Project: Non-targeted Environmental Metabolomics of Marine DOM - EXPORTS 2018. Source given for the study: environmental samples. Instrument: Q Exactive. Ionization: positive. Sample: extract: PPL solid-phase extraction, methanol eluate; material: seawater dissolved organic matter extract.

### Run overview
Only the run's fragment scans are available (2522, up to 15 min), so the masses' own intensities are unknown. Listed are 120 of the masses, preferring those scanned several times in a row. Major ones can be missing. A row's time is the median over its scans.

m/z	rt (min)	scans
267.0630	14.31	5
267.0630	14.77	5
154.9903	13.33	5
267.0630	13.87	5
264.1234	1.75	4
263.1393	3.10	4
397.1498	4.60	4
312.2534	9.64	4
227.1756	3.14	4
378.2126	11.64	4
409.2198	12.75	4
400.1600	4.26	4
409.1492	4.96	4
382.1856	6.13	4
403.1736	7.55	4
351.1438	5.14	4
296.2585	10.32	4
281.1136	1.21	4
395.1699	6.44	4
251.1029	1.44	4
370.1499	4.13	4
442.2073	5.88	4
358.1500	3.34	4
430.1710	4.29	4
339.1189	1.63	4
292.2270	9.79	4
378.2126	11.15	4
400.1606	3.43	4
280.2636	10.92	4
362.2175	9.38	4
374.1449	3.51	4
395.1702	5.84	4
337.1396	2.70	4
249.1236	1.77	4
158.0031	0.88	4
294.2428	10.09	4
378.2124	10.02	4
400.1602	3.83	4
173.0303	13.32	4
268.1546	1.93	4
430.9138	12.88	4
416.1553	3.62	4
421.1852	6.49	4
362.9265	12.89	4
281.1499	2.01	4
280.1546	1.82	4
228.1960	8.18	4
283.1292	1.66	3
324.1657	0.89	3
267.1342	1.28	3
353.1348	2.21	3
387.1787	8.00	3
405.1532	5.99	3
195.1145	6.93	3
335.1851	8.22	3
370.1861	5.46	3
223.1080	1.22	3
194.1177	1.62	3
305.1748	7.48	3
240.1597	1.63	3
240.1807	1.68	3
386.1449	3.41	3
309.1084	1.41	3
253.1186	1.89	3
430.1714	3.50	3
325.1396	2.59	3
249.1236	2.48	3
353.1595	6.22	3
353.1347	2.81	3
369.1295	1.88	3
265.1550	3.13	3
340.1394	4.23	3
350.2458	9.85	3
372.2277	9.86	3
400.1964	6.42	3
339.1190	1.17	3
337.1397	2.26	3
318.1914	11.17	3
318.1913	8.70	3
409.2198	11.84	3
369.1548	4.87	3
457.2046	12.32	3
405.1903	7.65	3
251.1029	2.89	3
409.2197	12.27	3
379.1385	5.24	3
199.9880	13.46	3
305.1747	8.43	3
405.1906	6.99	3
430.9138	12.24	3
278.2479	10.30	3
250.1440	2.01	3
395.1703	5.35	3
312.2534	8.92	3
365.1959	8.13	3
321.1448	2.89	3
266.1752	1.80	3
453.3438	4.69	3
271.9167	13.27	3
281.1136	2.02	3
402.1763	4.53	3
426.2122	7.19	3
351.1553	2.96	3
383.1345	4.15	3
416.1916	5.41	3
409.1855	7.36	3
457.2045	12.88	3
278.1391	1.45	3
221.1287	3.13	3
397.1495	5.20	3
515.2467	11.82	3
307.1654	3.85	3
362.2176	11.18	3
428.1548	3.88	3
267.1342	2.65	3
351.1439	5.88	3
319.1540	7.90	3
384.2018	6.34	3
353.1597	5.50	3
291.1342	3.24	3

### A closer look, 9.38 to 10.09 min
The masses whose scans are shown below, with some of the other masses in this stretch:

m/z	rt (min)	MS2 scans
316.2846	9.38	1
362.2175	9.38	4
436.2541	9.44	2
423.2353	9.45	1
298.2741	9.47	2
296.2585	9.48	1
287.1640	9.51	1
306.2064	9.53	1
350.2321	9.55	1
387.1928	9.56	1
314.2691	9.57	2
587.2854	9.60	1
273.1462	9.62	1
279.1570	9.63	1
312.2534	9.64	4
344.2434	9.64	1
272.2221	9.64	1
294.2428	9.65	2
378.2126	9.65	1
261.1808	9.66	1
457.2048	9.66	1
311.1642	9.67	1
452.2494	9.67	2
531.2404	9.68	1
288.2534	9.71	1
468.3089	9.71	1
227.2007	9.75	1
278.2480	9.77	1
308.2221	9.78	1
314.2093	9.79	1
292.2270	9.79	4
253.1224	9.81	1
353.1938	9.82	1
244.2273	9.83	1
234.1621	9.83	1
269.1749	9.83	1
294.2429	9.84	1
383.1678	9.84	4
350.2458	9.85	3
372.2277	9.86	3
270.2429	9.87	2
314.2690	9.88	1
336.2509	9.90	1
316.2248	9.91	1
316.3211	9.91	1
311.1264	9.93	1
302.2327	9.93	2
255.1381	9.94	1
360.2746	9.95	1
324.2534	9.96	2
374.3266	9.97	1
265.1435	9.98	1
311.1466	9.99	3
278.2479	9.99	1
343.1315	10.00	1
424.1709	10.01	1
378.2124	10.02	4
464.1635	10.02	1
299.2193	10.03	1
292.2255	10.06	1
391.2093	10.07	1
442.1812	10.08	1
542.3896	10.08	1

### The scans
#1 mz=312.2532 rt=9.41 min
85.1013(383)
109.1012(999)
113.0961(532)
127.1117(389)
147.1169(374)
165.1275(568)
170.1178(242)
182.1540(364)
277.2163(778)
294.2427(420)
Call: Composition C18H34NO3+; not identified further.
Fragment ions:
  85.1013 C6H13+
  109.1012 C8H13+
  113.0961 C7H13O+
  127.1117 C8H15O+
  147.1169 C11H15+
  165.1275 C11H17O+
  170.1178 C9H16NO2+
  182.1540 C11H20NO+
  277.2163 C18H29O2+
  294.2427 C18H32NO2+

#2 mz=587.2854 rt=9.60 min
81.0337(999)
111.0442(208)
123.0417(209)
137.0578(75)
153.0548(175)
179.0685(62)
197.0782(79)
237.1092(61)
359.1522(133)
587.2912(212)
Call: Composition C32H43O10+; not identified further.
Fragment ions:
  81.0337 C5H5O+
  111.0442 C6H7O2+
  153.0548 C8H9O3+
  587.2912 precursor

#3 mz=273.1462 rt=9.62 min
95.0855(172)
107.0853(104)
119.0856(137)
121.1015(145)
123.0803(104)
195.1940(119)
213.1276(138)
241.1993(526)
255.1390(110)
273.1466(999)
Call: C15H22NaO3+; most likely C15H22O3 as [M+Na]+. No structure assigned. Another ion of the same compound would help confirm this.
Fragment ions:
  95.0855 C7H11+
  107.0853 C8H11+
  119.0856 C9H11+
  121.1015 C9H13+
  213.1276 C15H17O+
  273.1466 precursor

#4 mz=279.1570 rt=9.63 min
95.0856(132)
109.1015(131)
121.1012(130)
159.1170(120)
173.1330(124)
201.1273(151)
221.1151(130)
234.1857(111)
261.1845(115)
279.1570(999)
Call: Best ion formula, uncertain: C14H24NaO4+.
Fragment ions:
  95.0856 C7H11+
  109.1015 C8H13+
  121.1012 C9H13+
  159.1170 C12H15+
  173.1330 C13H17+
  201.1273 C14H17O+
  221.1151 C11H18NaO3+
  279.1570 precursor

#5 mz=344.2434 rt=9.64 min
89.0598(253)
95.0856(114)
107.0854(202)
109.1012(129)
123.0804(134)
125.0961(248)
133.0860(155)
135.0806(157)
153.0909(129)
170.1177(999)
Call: C18H34NO5+; most likely C18H33NO5 as [M+H]+. No structure assigned.
Fragment ions:
  95.0856 C7H11+
  107.0854 C8H11+
  109.1012 C8H13+
  125.0961 C8H13O+
  135.0806 C9H11O+
  153.0909 C9H13O2+
  170.1177 C9H16NO2+

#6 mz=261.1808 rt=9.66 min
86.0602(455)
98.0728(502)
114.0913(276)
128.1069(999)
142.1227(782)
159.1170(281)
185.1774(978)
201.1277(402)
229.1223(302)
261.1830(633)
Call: C12H25N2O4+; most likely C12H24N2O4 as [M+H]+. No structure assigned.
Fragment ions:
  86.0602 C4H8NO+
  114.0913 C6H12NO+
  128.1069 C7H14NO+
  142.1227 C8H16NO+
  261.1830 precursor

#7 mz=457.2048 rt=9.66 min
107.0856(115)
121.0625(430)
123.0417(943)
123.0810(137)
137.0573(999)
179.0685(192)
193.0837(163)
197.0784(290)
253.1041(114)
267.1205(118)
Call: C20H34NaO10+; most likely C20H34O10 as [M+Na]+. No structure assigned.
Fragment ions:
  107.0856 C8H11+
  121.0625 C6H10NaO+
  123.0417 C5H8NaO2+
  137.0573 C6H10NaO2+
  179.0685 C8H12NaO3+
  193.0837 C9H14NaO3+
  197.0784 C8H14NaO4+
  253.1041 C11H18NaO5+
  267.1205 C12H20NaO5+

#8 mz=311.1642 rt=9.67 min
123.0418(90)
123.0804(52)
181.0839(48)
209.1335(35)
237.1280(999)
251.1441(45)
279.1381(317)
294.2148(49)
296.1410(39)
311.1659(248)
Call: Best ion formula, uncertain: C20H23O3+.
Fragment ions:
  237.1280 C17H17O+
  251.1441 C18H19O+
  279.1381 C19H19O2+
  311.1659 precursor

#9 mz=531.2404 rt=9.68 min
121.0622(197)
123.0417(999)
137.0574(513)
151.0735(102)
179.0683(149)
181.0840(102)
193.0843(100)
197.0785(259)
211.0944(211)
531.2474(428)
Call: Formula: undetermined. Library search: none.

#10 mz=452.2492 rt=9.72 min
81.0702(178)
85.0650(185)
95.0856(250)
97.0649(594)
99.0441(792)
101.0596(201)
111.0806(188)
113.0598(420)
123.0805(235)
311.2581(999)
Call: Elutes with scan 7, and together they fit one molecule, C20H34O10, as [M+Na]+ there and [M+NH4]+ here. The ion is then C20H38NO10+.
Fragment ions:
  81.0702 C6H9+
  85.0650 C5H9O+
  95.0856 C7H11+
  97.0649 C6H9O+
  99.0441 C5H7O2+
  101.0596 C5H9O2+
  111.0806 C7H11O+
  113.0598 C6H9O2+
  311.2581 C19H35O3+

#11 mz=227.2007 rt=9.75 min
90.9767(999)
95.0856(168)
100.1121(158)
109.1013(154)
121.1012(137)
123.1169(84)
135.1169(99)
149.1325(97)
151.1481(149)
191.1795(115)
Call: C14H27O2+; most likely C14H26O2 as [M+H]+. No structure assigned. Much of the strong signal is not assigned to this ion.

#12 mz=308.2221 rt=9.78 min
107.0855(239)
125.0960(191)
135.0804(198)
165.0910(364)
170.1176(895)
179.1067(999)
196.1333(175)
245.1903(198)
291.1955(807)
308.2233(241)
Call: Composition C18H30NO3+; not identified further.
Fragment ions:
  107.0855 C8H11+
  125.0960 C8H13O+
  135.0804 C9H11O+
  165.0910 C10H13O2+
  170.1176 C9H16NO2+
  179.1067 C11H15O2+
  196.1333 C11H18NO2+
  245.1903 C17H25O+
  291.1955 C18H27O3+
  308.2233 precursor

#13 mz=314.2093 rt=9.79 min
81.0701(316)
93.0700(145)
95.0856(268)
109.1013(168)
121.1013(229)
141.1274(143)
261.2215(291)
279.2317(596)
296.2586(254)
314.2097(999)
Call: Composition C18H29NNaO2+; not identified further. Another ion of the same compound would help confirm this.
Fragment ions:
  81.0701 C6H9+
  93.0700 C7H9+
  95.0856 C7H11+
  109.1013 C8H13+
  121.1013 C9H13+
  141.1274 C9H17O+
  261.2215 C18H29O+
  314.2097 precursor

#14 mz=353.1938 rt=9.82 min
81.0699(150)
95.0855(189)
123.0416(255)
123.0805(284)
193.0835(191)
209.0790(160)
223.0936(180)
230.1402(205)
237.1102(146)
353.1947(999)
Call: Best ion formula, uncertain: C17H30NaO6+.
Fragment ions:
  81.0699 C6H9+
  95.0855 C7H11+
  123.0416 C5H8NaO2+
  193.0835 C9H14NaO3+
  209.0790 C9H14NaO4+
  223.0936 C10H16NaO4+
  237.1102 C11H18NaO4+
  353.1947 precursor

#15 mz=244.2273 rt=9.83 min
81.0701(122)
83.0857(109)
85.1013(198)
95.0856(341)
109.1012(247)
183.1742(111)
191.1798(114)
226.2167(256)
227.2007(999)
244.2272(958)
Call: [M+H]+ of C14H29NO2; probably N-lauroylethanolamine, CCCCCCCCCCCC(=O)NCCO or a near isomer.
Fragment ions:
  81.0701 C6H9+
  83.0857 C6H11+
  85.1013 C6H13+
  95.0856 C7H11+
  109.1012 C8H13+
  183.1742 C12H23O+
  191.1798 C14H23+
  226.2167 C14H28NO+
  227.2007 C14H27O2+
  244.2272 precursor

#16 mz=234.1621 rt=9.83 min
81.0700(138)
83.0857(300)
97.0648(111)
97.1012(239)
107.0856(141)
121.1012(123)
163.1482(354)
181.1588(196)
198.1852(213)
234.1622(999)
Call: Best ion formula, uncertain: C12H25ClNO+.
Fragment ions:
  81.0700 C6H9+
  83.0857 C6H11+
  97.0648 C6H9O+
  97.1012 C7H13+
  107.0856 C8H11+
  121.1012 C9H13+
  198.1852 C12H24NO+
  234.1622 precursor

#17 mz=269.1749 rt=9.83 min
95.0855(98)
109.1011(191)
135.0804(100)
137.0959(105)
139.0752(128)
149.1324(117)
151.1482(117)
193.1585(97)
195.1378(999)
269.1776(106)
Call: C15H25O4+; most likely C15H24O4 as [M+H]+. No structure assigned.
Fragment ions:
  95.0855 C7H11+
  109.1011 C8H13+
  135.0804 C9H11O+
  137.0959 C9H13O+
  139.0752 C8H11O2+
  149.1324 C11H17+
  151.1482 C11H19+
  193.1585 C13H21O+
  195.1378 C12H19O2+
  269.1776 precursor

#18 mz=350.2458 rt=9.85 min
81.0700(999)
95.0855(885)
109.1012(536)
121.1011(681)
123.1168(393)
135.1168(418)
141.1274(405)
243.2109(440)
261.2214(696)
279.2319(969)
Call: Ranked ion formulas (unconfirmed): C17H37NO4P+, score 0.66. Assuming C17H37NO4P+: peaks explained: 141.1274 C9H17O+, 135.1168 C10H15+, 123.1168 C9H15+, 121.1011 C9H13+, 109.1012 C8H13+, 95.0855 C7H11+, 81.0700 C6H9+. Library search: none.

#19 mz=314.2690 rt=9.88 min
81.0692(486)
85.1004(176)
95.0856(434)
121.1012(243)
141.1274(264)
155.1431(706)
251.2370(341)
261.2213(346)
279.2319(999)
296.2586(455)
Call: Composition C18H36NO3+; not identified further.
Fragment ions:
  81.0692 C6H9+
  85.1004 C6H13+
  95.0856 C7H11+
  121.1012 C9H13+
  141.1274 C9H17O+
  155.1431 C10H19O+
  251.2370 C17H31O+
  261.2213 C18H29O+
  279.2319 C18H31O2+
  296.2586 C18H34NO2+

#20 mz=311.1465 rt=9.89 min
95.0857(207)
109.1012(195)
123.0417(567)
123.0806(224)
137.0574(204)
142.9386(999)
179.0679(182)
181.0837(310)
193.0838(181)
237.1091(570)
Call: C14H24NaO6+; most likely C14H24O6 as [M+Na]+. No structure assigned.
Fragment ions:
  95.0857 C7H11+
  109.1012 C8H13+
  123.0417 C5H8NaO2+
  137.0574 C6H10NaO2+
  179.0679 C8H12NaO3+
  181.0837 C8H14NaO3+
  193.0838 C9H14NaO3+
  237.1091 C11H18NaO4+

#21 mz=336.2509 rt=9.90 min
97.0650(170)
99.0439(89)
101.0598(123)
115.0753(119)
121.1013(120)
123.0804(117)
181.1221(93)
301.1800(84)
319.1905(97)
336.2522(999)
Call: Composition C18H35NNaO3+; not identified further. Another ion of the same compound would help confirm this.
Fragment ions:
  97.0650 C6H9O+
  99.0439 C5H7O2+
  101.0598 C5H9O2+
  115.0753 C6H11O2+
  121.1013 C9H13+
  181.1221 C11H17O2+
  336.2522 precursor

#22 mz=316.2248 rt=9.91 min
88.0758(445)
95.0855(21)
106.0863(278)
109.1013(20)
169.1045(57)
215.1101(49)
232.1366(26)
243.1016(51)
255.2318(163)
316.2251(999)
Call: Best ion formula, uncertain: C18H31NNaO2+. Another ion of the same compound would help confirm this.
Fragment ions:
  88.0758 C4H10NO+
  95.0855 C7H11+
  106.0863 C4H12NO2+
  109.1013 C8H13+
  316.2251 precursor

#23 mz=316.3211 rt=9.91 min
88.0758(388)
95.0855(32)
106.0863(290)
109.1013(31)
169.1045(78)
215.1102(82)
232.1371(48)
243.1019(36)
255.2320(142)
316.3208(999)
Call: Composition C19H42NO2+; not identified further.
Fragment ions:
  95.0855 C7H11+
  109.1013 C8H13+
  316.3208 precursor

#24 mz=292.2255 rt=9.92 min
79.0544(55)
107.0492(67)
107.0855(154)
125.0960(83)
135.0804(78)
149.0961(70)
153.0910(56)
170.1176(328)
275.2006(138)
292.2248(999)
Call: Low-mass fragments fit 170.1176 C9H16NO2+, 149.0961 C10H13O+, 135.0804 C9H11O+, 125.0960 C8H13O+, 107.0855 C8H11+, 107.0492 C7H7O+, 79.0544 C6H7+. Formula: undetermined. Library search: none.

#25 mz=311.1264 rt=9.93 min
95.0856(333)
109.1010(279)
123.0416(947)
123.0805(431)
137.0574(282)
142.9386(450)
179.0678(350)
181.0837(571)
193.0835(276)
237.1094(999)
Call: Low-mass fragments fit 109.1010 C8H13+, 95.0856 C7H11+. Formula: undetermined. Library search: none.

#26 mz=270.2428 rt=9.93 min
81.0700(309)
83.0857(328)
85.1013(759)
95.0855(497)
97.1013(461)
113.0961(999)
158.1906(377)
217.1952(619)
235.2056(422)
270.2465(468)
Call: Composition C16H32NO2+; not identified further.
Fragment ions:
  81.0700 C6H9+
  83.0857 C6H11+
  85.1013 C6H13+
  95.0855 C7H11+
  97.1013 C7H13+
  113.0961 C7H13O+
  158.1906 C10H24N+
  217.1952 C16H25+
  235.2056 C16H27O+

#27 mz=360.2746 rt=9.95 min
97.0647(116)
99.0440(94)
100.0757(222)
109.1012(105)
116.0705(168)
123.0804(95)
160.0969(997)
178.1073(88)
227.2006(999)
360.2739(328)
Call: Composition C19H38NO5+; not identified further.
Fragment ions:
  97.0647 C6H9O+
  99.0440 C5H7O2+
  100.0757 C5H10NO+
  109.1012 C8H13+
  116.0705 C5H10NO2+
  160.0969 C7H14NO3+
  178.1073 C7H16NO4+
  227.2006 C14H27O2+
  360.2739 precursor

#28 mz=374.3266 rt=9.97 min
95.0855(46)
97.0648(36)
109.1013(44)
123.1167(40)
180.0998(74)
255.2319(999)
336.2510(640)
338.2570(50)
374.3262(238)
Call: Best ion formula, uncertain: C21H44NO4+. This spectrum alone may not be enough to confirm it.
Fragment ions:
  95.0855 C7H11+
  109.1013 C8H13+
  123.1167 C9H15+
  255.2319 C16H31O2+
  374.3262 precursor
Ranked candidates for C21H40O4 [M+NH4]+:
  CCCCC(CC)C(=O)OCC(C)(C)COC(=O)C(CC)CCCC (13%)
  1-(2-ethylhexanoyloxy)pentyl 2-ethylhexanoate, CCCCC(OC(=O)C(CC)CCCC)OC(=O)C(CC)CCCC (3%)
  none of these (84%)

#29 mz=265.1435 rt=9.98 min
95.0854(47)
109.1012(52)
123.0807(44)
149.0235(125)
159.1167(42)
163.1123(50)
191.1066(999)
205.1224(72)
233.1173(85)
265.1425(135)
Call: Composition C15H21O4+; not identified further.
Fragment ions:
  95.0854 C7H11+
  109.1012 C8H13+
  149.0235 C8H5O3+
  159.1167 C12H15+
  163.1123 C11H15O+
  191.1066 C12H15O2+
  205.1224 C13H17O2+
  233.1173 C14H17O3+
  265.1425 precursor

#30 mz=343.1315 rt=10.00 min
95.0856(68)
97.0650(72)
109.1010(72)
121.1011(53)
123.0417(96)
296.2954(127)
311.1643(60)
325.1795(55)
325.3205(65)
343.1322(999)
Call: Low-mass fragments fit 121.1011 C9H13+, 109.1010 C8H13+, 97.0650 C6H9O+, 95.0856 C7H11+. Formula: undetermined. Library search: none.

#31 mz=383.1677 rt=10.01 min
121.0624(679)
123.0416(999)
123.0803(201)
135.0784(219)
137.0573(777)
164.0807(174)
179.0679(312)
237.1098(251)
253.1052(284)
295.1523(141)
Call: Losses from the precursor: C6H10O4 to 237.1098. Ranked ion formulas (unconfirmed): C17H28NaO8+, score 0.33. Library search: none.

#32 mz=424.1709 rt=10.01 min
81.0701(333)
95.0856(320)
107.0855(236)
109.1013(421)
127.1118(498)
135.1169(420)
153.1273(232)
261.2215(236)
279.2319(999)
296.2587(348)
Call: Low-mass fragments fit 153.1273 C10H17O+, 135.1169 C10H15+, 127.1118 C8H15O+, 109.1013 C8H13+, 107.0855 C8H11+, 95.0856 C7H11+, 81.0701 C6H9+. Formula: undetermined. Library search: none.

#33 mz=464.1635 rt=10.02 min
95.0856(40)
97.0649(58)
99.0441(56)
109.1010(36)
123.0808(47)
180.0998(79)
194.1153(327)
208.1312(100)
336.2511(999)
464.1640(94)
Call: Low-mass fragments fit 99.0441 C5H7O2+, 97.0649 C6H9O+. Formula: undetermined. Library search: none.

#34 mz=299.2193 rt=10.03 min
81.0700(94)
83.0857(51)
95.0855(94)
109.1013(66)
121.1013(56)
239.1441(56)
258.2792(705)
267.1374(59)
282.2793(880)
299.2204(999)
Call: Composition C15H32NaO4+; not identified further. Another ion of the same compound would help confirm this. Much of the strong signal is not assigned to this ion.

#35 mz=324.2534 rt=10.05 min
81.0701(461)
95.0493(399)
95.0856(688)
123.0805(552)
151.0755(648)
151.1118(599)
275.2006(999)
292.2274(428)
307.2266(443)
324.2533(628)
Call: Composition C19H34NO3+; not identified further.
Fragment ions:
  81.0701 C6H9+
  95.0493 C6H7O+
  95.0856 C7H11+
  151.0755 C9H11O2+
  151.1118 C10H15O+
  275.2006 C18H27O2+
  292.2274 C18H30NO2+
  307.2266 C19H31O3+
  324.2533 precursor

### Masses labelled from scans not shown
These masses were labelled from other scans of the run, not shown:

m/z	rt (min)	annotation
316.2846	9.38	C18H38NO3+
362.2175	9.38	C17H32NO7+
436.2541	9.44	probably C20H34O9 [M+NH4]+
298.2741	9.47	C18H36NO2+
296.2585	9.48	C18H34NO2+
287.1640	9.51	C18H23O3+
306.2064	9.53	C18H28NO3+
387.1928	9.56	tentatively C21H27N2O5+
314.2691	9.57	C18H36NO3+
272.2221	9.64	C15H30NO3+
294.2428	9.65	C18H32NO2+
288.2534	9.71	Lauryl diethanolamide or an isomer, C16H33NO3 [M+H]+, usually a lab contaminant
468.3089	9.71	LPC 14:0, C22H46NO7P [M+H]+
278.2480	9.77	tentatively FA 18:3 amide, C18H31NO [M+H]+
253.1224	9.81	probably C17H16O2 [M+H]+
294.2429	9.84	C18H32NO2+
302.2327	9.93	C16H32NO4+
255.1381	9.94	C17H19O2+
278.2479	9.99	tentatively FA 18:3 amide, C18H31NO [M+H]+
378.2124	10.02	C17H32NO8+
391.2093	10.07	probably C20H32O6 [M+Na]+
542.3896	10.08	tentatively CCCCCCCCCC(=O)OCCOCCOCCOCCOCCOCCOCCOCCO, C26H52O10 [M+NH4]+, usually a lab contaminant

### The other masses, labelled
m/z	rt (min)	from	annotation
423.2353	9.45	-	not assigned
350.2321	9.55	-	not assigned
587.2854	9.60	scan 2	C32H43O10+
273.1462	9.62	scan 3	probably C15H22O3 [M+Na]+
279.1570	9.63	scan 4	tentatively C14H24NaO4+
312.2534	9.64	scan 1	C18H34NO3+
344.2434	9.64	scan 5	probably C18H33NO5 [M+H]+
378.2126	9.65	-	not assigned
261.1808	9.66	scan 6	probably C12H24N2O4 [M+H]+
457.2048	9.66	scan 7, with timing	probably [M+Na]+ of the molecule that gives 452.2494 (C20H34O10)
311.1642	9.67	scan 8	tentatively C20H23O3+
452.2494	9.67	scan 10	probably C20H34O10 [M+NH4]+
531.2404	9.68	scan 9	not assigned
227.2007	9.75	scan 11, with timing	probably [M+H-NH3]+ of the molecule that gives 244.2273 (likely N-lauroylethanolamine or an isomer)
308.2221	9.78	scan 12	C18H30NO3+
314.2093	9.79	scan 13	probably C18H29NNaO2+
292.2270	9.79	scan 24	not assigned
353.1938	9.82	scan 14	tentatively C17H30NaO6+
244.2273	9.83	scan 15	likely N-lauroylethanolamine or an isomer, C14H29NO2 [M+H]+
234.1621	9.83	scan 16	tentatively C12H25ClNO+
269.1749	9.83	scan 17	probably C15H24O4 [M+H]+
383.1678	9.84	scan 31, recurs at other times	not assigned (perhaps background, or a peak's tail)
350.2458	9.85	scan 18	not assigned
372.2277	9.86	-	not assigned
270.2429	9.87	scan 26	C16H32NO2+
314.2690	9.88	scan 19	C18H36NO3+
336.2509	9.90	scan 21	probably C18H35NNaO3+
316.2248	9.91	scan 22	tentatively C18H31NNaO2+
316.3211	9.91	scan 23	C19H42NO2+
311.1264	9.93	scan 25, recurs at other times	not assigned (perhaps background, or a peak's tail)
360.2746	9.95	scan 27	C19H38NO5+
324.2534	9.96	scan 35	C19H34NO3+
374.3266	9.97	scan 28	tentatively C21H44NO4+
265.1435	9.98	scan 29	C15H21O4+
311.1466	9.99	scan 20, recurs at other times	probably C14H24O6 [M+Na]+ (perhaps background, or a peak's tail)
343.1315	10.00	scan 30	not assigned
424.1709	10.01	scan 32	not assigned
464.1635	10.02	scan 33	not assigned
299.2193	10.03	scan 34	probably C15H32NaO4+ (the spectrum may be mixed)
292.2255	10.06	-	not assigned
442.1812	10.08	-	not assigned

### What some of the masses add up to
- At 9.67 min, 2 masses probably come from one molecule, C20H34O10: 452.2494 [M+NH4]+ and 457.2048 [M+Na]+.
- At 9.83 min, 2 masses probably come from one molecule, likely N-lauroylethanolamine or an isomer (C14H29NO2): 244.2273 [M+H]+ and 227.2007 [M+H-NH3]+.